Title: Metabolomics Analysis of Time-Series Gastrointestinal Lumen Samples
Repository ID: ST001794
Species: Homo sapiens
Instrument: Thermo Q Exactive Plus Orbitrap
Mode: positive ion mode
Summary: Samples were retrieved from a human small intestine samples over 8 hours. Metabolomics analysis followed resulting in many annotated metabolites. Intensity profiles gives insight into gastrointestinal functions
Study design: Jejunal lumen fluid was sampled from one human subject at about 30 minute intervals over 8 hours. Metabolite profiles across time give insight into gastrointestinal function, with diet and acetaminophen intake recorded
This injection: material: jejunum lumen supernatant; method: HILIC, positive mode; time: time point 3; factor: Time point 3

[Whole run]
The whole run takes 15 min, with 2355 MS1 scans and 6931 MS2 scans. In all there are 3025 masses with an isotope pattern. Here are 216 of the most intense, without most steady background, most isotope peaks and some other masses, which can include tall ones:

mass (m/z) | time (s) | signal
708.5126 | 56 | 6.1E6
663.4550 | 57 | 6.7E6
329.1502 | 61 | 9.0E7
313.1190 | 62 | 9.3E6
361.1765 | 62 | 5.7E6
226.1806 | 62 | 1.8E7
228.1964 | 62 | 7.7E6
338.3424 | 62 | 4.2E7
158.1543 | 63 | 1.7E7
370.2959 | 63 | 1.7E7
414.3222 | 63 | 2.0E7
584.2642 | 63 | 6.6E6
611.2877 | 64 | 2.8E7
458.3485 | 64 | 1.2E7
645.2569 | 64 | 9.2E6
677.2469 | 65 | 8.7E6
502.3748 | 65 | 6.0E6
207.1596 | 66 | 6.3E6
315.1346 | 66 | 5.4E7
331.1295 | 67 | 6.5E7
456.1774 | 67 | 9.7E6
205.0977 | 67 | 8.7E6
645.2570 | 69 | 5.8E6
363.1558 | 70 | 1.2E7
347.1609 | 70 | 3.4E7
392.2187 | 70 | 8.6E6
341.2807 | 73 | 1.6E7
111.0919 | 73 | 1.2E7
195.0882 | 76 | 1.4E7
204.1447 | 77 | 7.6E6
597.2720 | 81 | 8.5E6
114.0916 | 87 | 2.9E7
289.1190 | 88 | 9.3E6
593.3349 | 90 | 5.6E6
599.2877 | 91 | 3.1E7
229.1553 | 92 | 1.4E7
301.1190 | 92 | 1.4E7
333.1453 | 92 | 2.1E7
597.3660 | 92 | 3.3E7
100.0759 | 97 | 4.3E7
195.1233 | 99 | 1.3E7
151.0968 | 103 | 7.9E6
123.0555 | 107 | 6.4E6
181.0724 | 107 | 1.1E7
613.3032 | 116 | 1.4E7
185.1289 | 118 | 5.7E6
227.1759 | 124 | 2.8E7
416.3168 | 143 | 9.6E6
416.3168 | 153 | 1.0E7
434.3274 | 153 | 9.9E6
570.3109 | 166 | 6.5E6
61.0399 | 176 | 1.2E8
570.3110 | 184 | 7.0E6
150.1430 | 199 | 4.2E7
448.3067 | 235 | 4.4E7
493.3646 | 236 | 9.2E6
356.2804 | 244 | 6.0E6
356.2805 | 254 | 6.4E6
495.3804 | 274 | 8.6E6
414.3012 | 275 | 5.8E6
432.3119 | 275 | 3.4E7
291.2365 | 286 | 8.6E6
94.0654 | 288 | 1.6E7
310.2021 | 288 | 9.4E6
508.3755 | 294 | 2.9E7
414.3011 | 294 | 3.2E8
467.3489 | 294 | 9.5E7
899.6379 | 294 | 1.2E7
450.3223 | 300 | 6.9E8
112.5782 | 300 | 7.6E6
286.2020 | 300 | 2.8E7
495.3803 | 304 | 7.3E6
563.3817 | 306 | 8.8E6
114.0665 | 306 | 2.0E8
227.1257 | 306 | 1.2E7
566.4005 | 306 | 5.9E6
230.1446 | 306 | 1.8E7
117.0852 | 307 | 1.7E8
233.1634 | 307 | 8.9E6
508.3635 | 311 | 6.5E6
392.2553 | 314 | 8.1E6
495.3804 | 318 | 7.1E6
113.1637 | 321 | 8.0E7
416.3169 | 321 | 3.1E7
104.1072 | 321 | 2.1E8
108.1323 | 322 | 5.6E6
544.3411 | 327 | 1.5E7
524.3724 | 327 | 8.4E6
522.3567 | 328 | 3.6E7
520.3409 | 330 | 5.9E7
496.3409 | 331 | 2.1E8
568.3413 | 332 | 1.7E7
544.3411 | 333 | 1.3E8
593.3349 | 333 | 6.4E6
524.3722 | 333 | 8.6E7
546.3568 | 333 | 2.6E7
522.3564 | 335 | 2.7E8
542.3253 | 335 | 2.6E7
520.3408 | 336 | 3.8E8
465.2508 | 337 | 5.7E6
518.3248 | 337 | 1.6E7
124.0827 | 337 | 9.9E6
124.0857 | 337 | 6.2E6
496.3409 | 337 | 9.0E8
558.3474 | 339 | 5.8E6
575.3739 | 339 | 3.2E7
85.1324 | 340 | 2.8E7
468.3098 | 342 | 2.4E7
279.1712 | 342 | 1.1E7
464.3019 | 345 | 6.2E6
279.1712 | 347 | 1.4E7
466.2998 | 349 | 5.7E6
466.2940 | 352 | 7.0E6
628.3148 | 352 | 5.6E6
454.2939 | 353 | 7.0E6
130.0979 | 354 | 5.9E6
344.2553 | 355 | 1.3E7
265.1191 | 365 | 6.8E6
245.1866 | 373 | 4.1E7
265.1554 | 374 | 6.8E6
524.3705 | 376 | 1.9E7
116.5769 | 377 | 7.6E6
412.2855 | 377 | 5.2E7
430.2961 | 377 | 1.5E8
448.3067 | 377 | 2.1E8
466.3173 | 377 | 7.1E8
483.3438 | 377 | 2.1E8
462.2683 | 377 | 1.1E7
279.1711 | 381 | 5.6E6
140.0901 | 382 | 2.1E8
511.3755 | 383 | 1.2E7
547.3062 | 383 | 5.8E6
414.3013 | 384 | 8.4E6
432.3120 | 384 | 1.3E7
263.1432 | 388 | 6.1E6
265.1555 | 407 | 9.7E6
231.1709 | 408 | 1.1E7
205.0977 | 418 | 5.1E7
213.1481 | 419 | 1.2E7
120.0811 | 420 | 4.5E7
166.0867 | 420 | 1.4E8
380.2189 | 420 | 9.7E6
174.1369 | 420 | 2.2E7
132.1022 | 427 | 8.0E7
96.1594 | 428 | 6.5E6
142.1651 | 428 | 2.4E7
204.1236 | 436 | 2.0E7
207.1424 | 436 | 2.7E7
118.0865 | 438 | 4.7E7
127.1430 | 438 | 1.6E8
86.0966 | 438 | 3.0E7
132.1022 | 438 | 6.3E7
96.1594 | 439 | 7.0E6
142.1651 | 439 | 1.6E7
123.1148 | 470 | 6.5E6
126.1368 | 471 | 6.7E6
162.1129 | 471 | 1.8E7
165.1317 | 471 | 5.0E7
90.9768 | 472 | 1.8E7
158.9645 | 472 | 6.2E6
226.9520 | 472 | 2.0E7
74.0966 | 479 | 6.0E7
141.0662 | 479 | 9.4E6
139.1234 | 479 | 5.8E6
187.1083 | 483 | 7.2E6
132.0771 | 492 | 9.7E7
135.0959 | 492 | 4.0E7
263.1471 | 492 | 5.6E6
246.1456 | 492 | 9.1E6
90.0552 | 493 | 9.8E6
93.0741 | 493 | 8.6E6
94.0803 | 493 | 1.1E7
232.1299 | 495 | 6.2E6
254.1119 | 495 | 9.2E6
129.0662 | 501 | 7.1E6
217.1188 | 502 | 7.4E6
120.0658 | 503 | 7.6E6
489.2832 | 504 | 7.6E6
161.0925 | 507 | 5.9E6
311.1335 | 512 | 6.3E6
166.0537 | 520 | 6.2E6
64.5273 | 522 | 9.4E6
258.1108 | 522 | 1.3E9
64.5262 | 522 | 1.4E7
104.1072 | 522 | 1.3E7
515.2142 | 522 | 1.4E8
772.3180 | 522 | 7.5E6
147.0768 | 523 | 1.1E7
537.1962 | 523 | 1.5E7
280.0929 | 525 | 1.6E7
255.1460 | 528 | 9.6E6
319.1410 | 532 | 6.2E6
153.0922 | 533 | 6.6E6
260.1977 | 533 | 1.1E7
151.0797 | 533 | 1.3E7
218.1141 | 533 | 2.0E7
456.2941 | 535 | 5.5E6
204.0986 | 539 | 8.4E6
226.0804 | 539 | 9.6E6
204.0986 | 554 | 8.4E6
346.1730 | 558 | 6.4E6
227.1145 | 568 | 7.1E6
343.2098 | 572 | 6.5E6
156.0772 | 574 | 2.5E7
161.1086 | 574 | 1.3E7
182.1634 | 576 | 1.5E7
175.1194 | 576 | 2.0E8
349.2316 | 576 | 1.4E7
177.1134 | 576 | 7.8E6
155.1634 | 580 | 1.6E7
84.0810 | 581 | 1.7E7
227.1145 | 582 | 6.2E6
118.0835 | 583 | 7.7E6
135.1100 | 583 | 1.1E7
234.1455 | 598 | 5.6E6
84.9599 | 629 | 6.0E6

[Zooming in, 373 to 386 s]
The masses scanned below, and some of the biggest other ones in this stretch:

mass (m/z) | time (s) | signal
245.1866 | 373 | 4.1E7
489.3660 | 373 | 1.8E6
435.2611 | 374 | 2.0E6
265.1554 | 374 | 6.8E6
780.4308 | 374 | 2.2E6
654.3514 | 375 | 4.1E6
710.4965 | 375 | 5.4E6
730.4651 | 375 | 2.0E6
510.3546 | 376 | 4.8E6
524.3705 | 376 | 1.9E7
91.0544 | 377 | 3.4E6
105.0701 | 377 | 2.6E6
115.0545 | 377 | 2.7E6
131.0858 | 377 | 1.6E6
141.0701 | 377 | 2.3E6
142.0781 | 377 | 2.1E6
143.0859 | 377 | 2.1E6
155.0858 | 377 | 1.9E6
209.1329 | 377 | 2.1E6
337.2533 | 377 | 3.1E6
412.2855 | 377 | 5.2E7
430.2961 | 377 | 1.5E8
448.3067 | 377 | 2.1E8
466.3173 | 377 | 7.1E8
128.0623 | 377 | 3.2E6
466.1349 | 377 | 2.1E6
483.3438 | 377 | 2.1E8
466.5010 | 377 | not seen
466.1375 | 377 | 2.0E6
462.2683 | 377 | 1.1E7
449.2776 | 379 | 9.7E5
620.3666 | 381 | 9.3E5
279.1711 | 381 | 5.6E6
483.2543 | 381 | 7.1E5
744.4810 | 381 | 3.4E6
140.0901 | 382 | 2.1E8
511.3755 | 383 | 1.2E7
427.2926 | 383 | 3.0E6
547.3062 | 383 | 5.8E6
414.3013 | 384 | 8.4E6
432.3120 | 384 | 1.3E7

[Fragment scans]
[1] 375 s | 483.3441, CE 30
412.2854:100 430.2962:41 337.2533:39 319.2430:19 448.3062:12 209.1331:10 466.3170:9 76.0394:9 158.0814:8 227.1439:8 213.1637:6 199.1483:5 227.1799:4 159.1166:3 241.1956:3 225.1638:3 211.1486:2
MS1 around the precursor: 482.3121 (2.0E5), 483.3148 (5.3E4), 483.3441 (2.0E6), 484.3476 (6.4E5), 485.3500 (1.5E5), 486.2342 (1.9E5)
C26H43NO6, [M+NH4]+: glycocholic acid or an isomer (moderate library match). CC(CCC(=O)NCC(=O)O)C1CCC2C3C(O)CC4CC(O)CCC4(C)C3CC(O)C12C. (Lipids and lipid-like molecules > Steroids and steroid derivatives).
Assigned peaks: 76.0394 C2H6NO2+; 158.0814 C7H12NO3+; 159.1166 C12H15+; 199.1483 C15H19+; 209.1331 C16H17+; 211.1486 C16H19+; 213.1637 C16H21+; 225.1638 C17H21+; 227.1439 C16H19O+; 227.1799 C17H23+; 241.1956 C18H25+; 319.2430 C24H31+; 337.2533 C24H33O+; 412.2854 C26H38NO3+; 430.2962 C26H40NO4+ loss of 2 H2O + NH3

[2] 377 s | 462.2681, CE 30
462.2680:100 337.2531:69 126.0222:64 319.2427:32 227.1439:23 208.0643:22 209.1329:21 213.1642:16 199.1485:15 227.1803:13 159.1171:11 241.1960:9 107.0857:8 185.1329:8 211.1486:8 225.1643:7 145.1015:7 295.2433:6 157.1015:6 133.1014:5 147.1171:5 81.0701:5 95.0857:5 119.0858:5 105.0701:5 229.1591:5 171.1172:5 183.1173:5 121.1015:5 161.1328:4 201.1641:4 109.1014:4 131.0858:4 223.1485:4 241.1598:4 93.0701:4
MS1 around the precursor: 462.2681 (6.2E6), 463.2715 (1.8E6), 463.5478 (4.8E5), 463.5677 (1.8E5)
Best ion formula, uncertain: C26H40NO4S+.
Assigned peaks: 81.0701 C6H9+; 93.0701 C7H9+; 95.0857 C7H11+; 105.0701 C8H9+; 107.0857 C8H11+; 109.1014 C8H13+; 119.0858 C9H11+; 121.1015 C9H13+; 126.0222 C2H8NO3S+; 131.0858 C10H11+; 133.1014 C10H13+; 145.1015 C11H13+; 147.1171 C11H15+; 157.1015 C12H13+; 159.1171 C12H15+; 161.1328 C12H17+; 171.1172 C13H15+; 183.1173 C14H15+; 185.1329 C14H17+; 199.1485 C15H19+; 201.1641 C15H21+; 208.0643 C7H14NO4S+; 209.1329 C16H17+; 211.1486 C16H19+; 213.1642 C16H21+; 223.1485 C17H19+; 225.1643 C17H21+; 227.1439 C16H19O+; 227.1803 C17H23+; 229.1591 C16H21O+; 241.1598 C17H21O+; 241.1960 C18H25+; 295.2433 C22H31+ loss of C4H9NO4S; 319.2427 C24H31+; 337.2531 C24H33O+ loss of C2H7NO3S; 462.2680 precursor

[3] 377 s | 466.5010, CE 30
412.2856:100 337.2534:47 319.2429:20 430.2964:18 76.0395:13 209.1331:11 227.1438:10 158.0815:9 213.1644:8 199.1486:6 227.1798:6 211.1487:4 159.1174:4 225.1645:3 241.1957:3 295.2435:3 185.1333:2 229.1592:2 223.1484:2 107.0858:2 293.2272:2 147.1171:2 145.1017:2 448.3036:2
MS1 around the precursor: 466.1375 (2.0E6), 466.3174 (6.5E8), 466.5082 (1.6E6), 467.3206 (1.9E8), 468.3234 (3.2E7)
Small ions: 158.0815 C7H12NO3+, 76.0395 C2H6NO2+. Formula: undetermined. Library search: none.

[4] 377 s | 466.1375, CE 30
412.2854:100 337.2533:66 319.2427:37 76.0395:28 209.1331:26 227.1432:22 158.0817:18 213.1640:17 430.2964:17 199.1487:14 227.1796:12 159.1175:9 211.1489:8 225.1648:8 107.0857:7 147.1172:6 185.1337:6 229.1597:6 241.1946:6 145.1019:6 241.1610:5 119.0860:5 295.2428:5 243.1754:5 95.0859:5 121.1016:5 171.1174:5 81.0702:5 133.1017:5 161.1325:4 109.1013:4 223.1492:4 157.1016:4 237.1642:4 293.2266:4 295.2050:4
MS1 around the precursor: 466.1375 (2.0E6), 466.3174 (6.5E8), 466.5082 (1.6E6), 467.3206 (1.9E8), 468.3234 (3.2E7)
Small ions: 159.1175 C12H15+, 158.0817 C7H12NO3+, 147.1172 C11H15+, 145.1019 C11H13+, 107.0857 C8H11+, 76.0395 C2H6NO2+. Formula: undetermined. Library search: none. The spectrum may be mixed.

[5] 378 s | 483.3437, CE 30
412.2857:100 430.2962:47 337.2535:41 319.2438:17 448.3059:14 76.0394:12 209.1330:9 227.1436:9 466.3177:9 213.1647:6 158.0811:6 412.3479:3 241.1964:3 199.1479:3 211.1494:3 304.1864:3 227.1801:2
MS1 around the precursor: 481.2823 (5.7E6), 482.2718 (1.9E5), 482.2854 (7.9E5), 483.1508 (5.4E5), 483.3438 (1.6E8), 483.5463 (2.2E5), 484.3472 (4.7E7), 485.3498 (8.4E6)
C26H43NO6, [M+NH4]+: glycocholic acid or an isomer (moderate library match). CC(CCC(=O)NCC(=O)O)C1CCC2C3C(O)CC4CC(O)CCC4(C)C3CC(O)C12C. (Lipids and lipid-like molecules / Steroids and steroid derivatives).
Assigned peaks: 76.0394 C2H6NO2+; 158.0811 C7H12NO3+; 209.1330 C16H17+; 213.1647 C16H21+; 227.1436 C16H19O+; 337.2535 C24H33O+; 412.2857 C26H38NO3+

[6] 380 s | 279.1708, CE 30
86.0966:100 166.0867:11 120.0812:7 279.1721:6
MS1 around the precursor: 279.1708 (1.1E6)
Tentatively H-Leu-Phe-OH, CC(C)CC(N)C(=O)NC(Cc1ccccc1)C(=O)O or a related isomer (C15H22N2O3, [M+H]+). Class: Carboxylic acids and derivatives.
Assigned peaks: 86.0966 C5H12N+ loss of C10H11NO3; 120.0812 C8H10N+ loss of C7H13NO3; 166.0867 C9H12NO2+ loss of C6H11NO; 279.1721 precursor

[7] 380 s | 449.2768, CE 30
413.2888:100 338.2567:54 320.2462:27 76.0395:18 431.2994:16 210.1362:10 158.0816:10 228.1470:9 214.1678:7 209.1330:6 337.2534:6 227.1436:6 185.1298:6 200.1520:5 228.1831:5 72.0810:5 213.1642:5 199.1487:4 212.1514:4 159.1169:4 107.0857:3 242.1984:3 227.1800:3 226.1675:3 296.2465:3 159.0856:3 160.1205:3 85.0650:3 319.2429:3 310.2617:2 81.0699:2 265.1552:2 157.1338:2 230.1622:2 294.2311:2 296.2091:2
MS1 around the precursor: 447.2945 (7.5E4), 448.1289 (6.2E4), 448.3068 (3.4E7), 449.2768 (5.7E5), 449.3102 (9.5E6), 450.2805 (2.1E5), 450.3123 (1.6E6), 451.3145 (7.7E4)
Small ions: 158.0816 C7H12NO3+, 76.0395 C2H6NO2+. Formula: undetermined. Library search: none. The spectrum may be mixed.

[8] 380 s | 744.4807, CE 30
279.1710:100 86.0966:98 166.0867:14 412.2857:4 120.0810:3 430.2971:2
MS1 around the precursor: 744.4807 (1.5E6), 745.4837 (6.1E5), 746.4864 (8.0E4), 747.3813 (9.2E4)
Small ions: 166.0867 C9H12NO2+, 86.0966 C5H12N+. Candidate ion formulas, none certain: C41H66N3O9+, score 0.26. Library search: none.

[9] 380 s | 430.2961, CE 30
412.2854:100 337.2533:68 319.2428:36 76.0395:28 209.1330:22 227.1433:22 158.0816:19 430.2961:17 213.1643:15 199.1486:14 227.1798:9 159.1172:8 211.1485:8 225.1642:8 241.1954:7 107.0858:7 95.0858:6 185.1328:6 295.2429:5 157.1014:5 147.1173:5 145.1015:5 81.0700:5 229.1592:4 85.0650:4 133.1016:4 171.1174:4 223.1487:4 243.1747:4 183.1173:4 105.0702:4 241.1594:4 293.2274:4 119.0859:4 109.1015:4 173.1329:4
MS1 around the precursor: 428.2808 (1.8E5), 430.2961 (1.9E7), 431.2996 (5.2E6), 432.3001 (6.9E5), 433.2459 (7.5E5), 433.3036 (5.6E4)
Appears at about the same time as scan 1, and together they fit one molecule, C26H43NO6, as [M+NH4]+ there and [M+H-2H2O]+ here. The ion is then C26H40NO4+.
Assigned peaks: 76.0395 C2H6NO2+; 81.0700 C6H9+; 85.0650 C5H9O+; 95.0858 C7H11+; 107.0858 C8H11+; 133.1016 C10H13+; 145.1015 C11H13+; 147.1173 C11H15+; 157.1014 C12H13+; 158.0816 C7H12NO3+; 159.1172 C12H15+; 171.1174 C13H15+; 185.1328 C14H17+; 199.1486 C15H19+; 209.1330 C16H17+; 211.1485 C16H19+; 213.1643 C16H21+; 223.1487 C17H19+; 225.1642 C17H21+; 227.1433 C16H19O+; 227.1798 C17H23+; 229.1592 C16H21O+; 241.1954 C18H25+ loss of C8H15NO4; 243.1747 C17H23O+ loss of C9H17NO3; 295.2429 C22H31+ loss of C4H9NO4; 319.2428 C24H31+; 337.2533 C24H33O+ loss of C2H7NO3; 412.2854 C26H38NO3+ loss of H2O; 430.2961 precursor

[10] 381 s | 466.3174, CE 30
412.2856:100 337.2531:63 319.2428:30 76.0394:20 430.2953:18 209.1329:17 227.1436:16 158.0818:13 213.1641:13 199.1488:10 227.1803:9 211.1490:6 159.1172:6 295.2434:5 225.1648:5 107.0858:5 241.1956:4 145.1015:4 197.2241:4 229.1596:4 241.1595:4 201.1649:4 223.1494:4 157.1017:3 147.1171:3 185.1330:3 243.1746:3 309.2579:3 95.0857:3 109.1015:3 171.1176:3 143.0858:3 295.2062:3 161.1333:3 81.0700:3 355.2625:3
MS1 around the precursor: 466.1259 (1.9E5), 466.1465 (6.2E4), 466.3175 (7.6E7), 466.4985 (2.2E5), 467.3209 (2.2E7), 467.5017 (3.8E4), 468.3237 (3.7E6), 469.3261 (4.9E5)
Comes out with scan 1, and the two masses fit one molecule, C26H43NO6, as [M+NH4]+ there and [M+H]+ here. Level 2: glycocholic acid | C26H43NO6 | [M+H]+ | CC(CCC(=O)NCC(=O)O)C1CCC2C3C(O)CC4CC(O)CCC4(C)C3CC(O)C12C.
Assigned peaks: 76.0394 C2H6NO2+; 81.0700 C6H9+; 95.0857 C7H11+; 107.0858 C8H11+; 109.1015 C8H13+; 143.0858 C11H11+; 145.1015 C11H13+; 147.1171 C11H15+; 157.1017 C12H13+; 158.0818 C7H12NO3+ (piece *C(C)CCC(=O)NCC(=O)O); 159.1172 C12H15+; 161.1333 C12H17+; 171.1176 C13H15+; 185.1330 C14H17+; 199.1488 C15H19+; 201.1649 C15H21+; 209.1329 C16H17+; 211.1490 C16H19+; 213.1641 C16H21+; 223.1494 C17H19+; 225.1648 C17H21+; 227.1436 C16H19O+; 227.1803 C17H23+; 229.1596 C16H21O+; 241.1956 C18H25+; 319.2428 C24H31+; 337.2531 C24H33O+; 412.2856 C26H38NO3+ loss of 3 H2O; 430.2953 C26H40NO4+ loss of 2 H2O

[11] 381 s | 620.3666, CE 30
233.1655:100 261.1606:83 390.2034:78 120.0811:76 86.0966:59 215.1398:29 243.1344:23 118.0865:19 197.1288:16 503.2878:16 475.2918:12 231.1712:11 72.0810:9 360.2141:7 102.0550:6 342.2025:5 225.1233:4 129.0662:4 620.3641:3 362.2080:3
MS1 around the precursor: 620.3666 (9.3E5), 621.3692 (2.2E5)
Ion C31H50N5O8+, likely [M+H]+ of C31H49N5O8; structure open.
Candidates for C31H49N5O8 [M+H]+, with the chance of each: 11% CCC(C)C(NC(=O)C(N)Cc1ccccc1)C(=O)NC(CCC(=O)O)C(=O)NC(C(=O)NC(C(=O)O)C(C)C)C(C)CC (in silico); 3% CC(C)CC(NC(=O)C(N)Cc1ccccc1)C(=O)NC(CCC(=O)O)C(=O)NC(CC(C)C)C(=O)NC(C(=O)O)C(C)C (in silico); 3% CCC(C)C(NC(=O)C(CCC(=O)O)NC(=O)C(CC(C)C)NC(=O)C(N)Cc1ccccc1)C(=O)NC(C(=O)O)C(C)C (in silico); 83% other
Assigned peaks: 72.0810 C4H10N+; 86.0966 C5H12N+; 102.0550 C4H8NO2+; 118.0865 C5H12NO2+; 120.0811 C8H10N+; 197.1288 C10H17N2O2+; 215.1398 C10H19N2O3+; 225.1233 C11H17N2O3+; 231.1712 C11H23N2O3+; 233.1655 C14H21N2O+; 243.1344 C11H19N2O4+; 261.1606 C15H21N2O2+; 342.2025 C16H28N3O5+; 360.2141 C16H30N3O6+; 390.2034 C20H28N3O5+; 475.2918 C25H39N4O5+ loss of C6H11NO3; 503.2878 C26H39N4O6+ loss of C5H11NO2; 620.3641 precursor

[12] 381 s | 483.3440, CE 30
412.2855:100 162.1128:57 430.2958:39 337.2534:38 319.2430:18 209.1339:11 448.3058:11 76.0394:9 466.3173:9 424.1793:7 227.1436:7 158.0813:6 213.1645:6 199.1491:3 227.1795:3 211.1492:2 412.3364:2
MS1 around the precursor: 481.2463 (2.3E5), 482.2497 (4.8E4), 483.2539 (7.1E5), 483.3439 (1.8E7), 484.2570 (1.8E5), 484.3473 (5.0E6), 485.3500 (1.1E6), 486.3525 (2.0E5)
Comes out with scan 10, and the two masses fit one molecule, C26H43NO6, as [M+H]+ there and [M+NH4]+ here. Formula C26H43NO6, ion [M+NH4]+. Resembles glycocholic acid (CC(CCC(=O)NCC(=O)O)C1CCC2C3C(O)CC4CC(O)CCC4(C)C3CC(O)C12C) but not peak for peak; possibly an isomer.
Assigned peaks: 76.0394 C2H6NO2+; 158.0813 C7H12NO3+; 209.1339 C16H17+; 213.1645 C16H21+; 227.1436 C16H19O+; 319.2430 C24H31+; 337.2534 C24H33O+; 412.2855 C26H38NO3+

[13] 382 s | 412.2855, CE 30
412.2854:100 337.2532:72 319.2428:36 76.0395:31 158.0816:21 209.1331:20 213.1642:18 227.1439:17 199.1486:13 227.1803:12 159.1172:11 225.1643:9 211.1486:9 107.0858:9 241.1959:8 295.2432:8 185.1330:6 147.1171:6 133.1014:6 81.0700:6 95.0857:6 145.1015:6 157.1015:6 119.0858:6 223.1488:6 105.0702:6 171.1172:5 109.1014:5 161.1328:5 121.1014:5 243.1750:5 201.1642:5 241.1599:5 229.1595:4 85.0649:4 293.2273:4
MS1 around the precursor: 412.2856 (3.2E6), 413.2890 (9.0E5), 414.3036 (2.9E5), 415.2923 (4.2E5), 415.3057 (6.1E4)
Appears at about the same time as scan 10, which has this ion among its fragments, so it may be a piece broken off in the ion source. From this scan alone: The ion is C26H38NO3+. Class: Steroids and steroid derivatives. Possibly formed in the source.
Assigned peaks: 76.0395 C2H6NO2+; 81.0700 C6H9+; 85.0649 C5H9O+; 95.0857 C7H11+; 105.0702 C8H9+; 107.0858 C8H11+; 109.1014 C8H13+; 119.0858 C9H11+; 121.1014 C9H13+; 133.1014 C10H13+; 145.1015 C11H13+; 147.1171 C11H15+; 157.1015 C12H13+; 158.0816 C7H12NO3+; 159.1172 C12H15+; 161.1328 C12H17+; 171.1172 C13H15+; 185.1330 C14H17+; 199.1486 C15H19+; 201.1642 C15H21+; 209.1331 C16H17+; 211.1486 C16H19+; 213.1642 C16H21+ loss of C10H17NO3; 223.1488 C17H19+ loss of C9H19NO3; 225.1643 C17H21+ loss of C9H17NO3; 227.1439 C16H19O+ loss of C10H19NO2; 227.1803 C17H23+ loss of C9H15NO3; 229.1595 C16H21O+ loss of C10H17NO2; 241.1599 C17H21O+ loss of C9H17NO2; 241.1959 C18H25+ loss of C8H13NO3; 243.1750 C17H23O+ loss of C9H15NO2; 293.2273 C22H29+ loss of C4H9NO3; 295.2432 C22H31+ loss of C4H7NO3; 319.2428 C24H31+ loss of C2H7NO3; 337.2532 C24H33O+ loss of C2H5NO2; 412.2854 precursor

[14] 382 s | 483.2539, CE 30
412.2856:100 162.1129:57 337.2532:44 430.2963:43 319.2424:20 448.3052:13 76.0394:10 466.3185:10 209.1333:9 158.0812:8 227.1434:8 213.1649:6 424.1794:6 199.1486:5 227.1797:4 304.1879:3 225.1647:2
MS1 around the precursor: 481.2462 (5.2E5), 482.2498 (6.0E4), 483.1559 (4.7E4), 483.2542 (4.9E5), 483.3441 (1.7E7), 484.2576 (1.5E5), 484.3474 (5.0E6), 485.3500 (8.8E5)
Small ions: 162.1129 C7H16NO3+, 158.0812 C7H12NO3+, 76.0394 C2H6NO2+. Formula: undetermined. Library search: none. The spectrum may be mixed.

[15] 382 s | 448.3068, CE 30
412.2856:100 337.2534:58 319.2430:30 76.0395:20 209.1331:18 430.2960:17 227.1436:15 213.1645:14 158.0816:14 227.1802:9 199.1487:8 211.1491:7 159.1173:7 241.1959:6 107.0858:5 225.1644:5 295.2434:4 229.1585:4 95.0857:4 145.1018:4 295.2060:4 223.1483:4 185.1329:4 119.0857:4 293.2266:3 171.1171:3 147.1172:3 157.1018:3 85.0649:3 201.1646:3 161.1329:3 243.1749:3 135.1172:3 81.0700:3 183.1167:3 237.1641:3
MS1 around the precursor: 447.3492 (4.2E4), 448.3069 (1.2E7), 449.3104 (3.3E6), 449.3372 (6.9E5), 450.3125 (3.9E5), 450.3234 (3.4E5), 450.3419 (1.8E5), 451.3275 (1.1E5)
Comes out with scan 10, and the two masses fit one molecule, C26H43NO6, as [M+H]+ there and [M+H-H2O]+ here. So this ion is probably C26H42NO5+.
Assigned peaks: 76.0395 C2H6NO2+; 107.0858 C8H11+; 158.0816 C7H12NO3+; 159.1173 C12H15+; 199.1487 C15H19+; 209.1331 C16H17+; 211.1491 C16H19+; 213.1645 C16H21+; 225.1644 C17H21+; 227.1436 C16H19O+; 227.1802 C17H23+; 241.1959 C18H25+; 295.2434 C22H31+ loss of C4H11NO5; 319.2430 C24H31+; 337.2534 C24H33O+; 412.2856 C26H38NO3+ loss of 2 H2O; 430.2960 C26H40NO4+ loss of H2O

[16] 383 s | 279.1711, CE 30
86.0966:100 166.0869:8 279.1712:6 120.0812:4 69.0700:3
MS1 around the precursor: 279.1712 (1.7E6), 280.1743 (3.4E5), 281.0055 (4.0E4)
The ion is C15H23N2O3+. Class: Carboxylic acids and derivatives.
Assigned peaks: 86.0966 C5H12N+ loss of C10H11NO3; 120.0812 C8H10N+ loss of C7H13NO3; 166.0869 C9H12NO2+ loss of C6H11NO; 279.1712 precursor

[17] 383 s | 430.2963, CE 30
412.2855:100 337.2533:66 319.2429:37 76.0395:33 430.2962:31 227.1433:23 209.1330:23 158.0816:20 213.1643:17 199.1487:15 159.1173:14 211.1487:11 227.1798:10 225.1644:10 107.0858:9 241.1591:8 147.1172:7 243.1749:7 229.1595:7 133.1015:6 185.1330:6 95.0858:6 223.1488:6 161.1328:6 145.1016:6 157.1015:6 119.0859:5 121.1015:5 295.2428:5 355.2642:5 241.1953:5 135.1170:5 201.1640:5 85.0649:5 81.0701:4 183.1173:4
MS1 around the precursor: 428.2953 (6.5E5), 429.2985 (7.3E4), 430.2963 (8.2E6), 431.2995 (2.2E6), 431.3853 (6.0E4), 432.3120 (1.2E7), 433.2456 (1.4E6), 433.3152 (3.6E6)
Elutes with scan 10, and together they fit one molecule, C26H43NO6, as [M+H]+ there and [M+H-2H2O]+ here. So this ion is probably C26H40NO4+.
Assigned peaks: 76.0395 C2H6NO2+; 81.0701 C6H9+; 85.0649 C5H9O+; 95.0858 C7H11+; 107.0858 C8H11+; 119.0859 C9H11+; 121.1015 C9H13+; 133.1015 C10H13+; 135.1170 C10H15+; 145.1016 C11H13+; 147.1172 C11H15+; 157.1015 C12H13+; 158.0816 C7H12NO3+; 159.1173 C12H15+; 161.1328 C12H17+; 183.1173 C14H15+; 185.1330 C14H17+; 199.1487 C15H19+; 201.1640 C15H21+; 209.1330 C16H17+; 211.1487 C16H19+; 213.1643 C16H21+; 223.1488 C17H19+; 225.1644 C17H21+; 227.1433 C16H19O+; 227.1798 C17H23+; 229.1595 C16H21O+; 241.1591 C17H21O+ loss of C9H19NO3; 241.1953 C18H25+ loss of C8H15NO4; 243.1749 C17H23O+ loss of C9H17NO3; 295.2428 C22H31+ loss of C4H9NO4; 319.2429 C24H31+; 337.2533 C24H33O+ loss of C2H7NO3; 355.2642 C24H35O2+ loss of C2H5NO2; 412.2855 C26H38NO3+ loss of H2O; 430.2962 precursor

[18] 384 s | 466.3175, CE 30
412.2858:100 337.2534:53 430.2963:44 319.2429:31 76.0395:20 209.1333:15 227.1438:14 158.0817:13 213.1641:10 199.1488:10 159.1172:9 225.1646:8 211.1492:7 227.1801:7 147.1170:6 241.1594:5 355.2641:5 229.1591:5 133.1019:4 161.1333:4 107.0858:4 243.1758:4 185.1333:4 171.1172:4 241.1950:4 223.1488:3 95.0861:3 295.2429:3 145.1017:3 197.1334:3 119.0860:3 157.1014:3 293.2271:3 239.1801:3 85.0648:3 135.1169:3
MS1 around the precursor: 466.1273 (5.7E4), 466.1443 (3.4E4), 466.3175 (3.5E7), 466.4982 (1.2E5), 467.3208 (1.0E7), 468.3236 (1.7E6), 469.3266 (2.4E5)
Appears at about the same time as scan 1, and together they fit one molecule, C26H43NO6, as [M+NH4]+ there and [M+H]+ here. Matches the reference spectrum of glycocholic acid. Formula C26H43NO6, ion [M+H]+, structure CC(CCC(=O)NCC(=O)O)C1CCC2C3C(O)CC4CC(O)CCC4(C)C3CC(O)C12C.
Assigned peaks: 76.0395 C2H6NO2+; 85.0648 C5H9O+; 95.0861 C7H11+; 107.0858 C8H11+; 119.0860 C9H11+; 133.1019 C10H13+; 135.1169 C10H15+; 145.1017 C11H13+; 147.1170 C11H15+; 157.1014 C12H13+; 158.0817 C7H12NO3+ (piece *C(C)CCC(=O)NCC(=O)O); 159.1172 C12H15+; 161.1333 C12H17+; 171.1172 C13H15+; 185.1333 C14H17+; 197.1334 C15H17+; 199.1488 C15H19+; 209.1333 C16H17+; 211.1492 C16H19+; 213.1641 C16H21+; 223.1488 C17H19+; 225.1646 C17H21+; 227.1438 C16H19O+; 227.1801 C17H23+; 229.1591 C16H21O+; 239.1801 C18H23+; 241.1950 C18H25+; 319.2429 C24H31+; 337.2534 C24H33O+; 355.2641 C24H35O2+; 412.2858 C26H38NO3+ loss of 3 H2O; 430.2963 C26H40NO4+ loss of 2 H2O

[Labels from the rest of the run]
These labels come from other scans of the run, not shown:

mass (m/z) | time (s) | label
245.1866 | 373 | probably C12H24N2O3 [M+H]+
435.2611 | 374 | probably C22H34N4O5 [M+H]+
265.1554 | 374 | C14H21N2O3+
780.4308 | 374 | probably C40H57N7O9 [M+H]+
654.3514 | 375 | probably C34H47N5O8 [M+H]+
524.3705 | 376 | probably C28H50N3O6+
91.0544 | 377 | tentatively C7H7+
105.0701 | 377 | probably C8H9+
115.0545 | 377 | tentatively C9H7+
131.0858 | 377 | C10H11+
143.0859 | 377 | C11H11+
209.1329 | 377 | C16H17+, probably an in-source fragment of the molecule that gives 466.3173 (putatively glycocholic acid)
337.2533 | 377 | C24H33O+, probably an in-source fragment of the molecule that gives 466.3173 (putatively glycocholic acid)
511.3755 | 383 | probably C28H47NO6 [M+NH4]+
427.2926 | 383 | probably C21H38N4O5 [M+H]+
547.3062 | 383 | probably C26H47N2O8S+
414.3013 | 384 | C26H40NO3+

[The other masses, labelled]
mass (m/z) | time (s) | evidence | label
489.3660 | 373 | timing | probably [2M+H]+ of the molecule that gives 245.1866 (C12H24N2O3)
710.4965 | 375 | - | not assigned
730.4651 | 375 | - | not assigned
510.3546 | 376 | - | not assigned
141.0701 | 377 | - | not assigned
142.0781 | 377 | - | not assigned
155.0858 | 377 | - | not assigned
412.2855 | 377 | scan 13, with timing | C26H38NO3+, probably an in-source fragment of the molecule that gives 466.3173 (putatively glycocholic acid)
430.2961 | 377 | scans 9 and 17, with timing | probably [M+H-2H2O]+ of the molecule that gives 466.3173 (putatively glycocholic acid)
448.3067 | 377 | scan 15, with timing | probably [M+H-H2O]+ of the molecule that gives 466.3173 (putatively glycocholic acid)
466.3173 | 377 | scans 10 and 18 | putatively glycocholic acid, C26H43NO6 [M+H]+
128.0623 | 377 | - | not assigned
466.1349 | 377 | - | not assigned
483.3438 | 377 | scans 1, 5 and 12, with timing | probably [M+NH4]+ of the molecule that gives 466.3173 (putatively glycocholic acid)
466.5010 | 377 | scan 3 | not assigned
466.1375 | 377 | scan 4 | not assigned
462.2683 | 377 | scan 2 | tentatively C26H40NO4S+
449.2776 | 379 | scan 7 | not assigned
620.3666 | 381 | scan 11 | probably C31H49N5O8 [M+H]+
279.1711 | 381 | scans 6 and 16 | tentatively H-Leu-Phe-OH or an isomer, C15H22N2O3 [M+H]+
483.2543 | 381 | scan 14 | not assigned
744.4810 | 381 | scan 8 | not assigned
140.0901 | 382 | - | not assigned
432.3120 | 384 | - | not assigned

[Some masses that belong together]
- At 373 s, 2 masses probably come from one molecule, C12H24N2O3: 245.1866 [M+H]+ and 489.3660 [2M+H]+.
- At 377 s, 7 masses probably come from one molecule, putatively glycocholic acid (C26H43NO6): 466.3173 [M+H]+, 483.3438 [M+NH4]+, 448.3067 [M+H-H2O]+, 430.2961 [M+H-2H2O]+, 209.1329 fragment, 337.2533 fragment and 412.2855 fragment.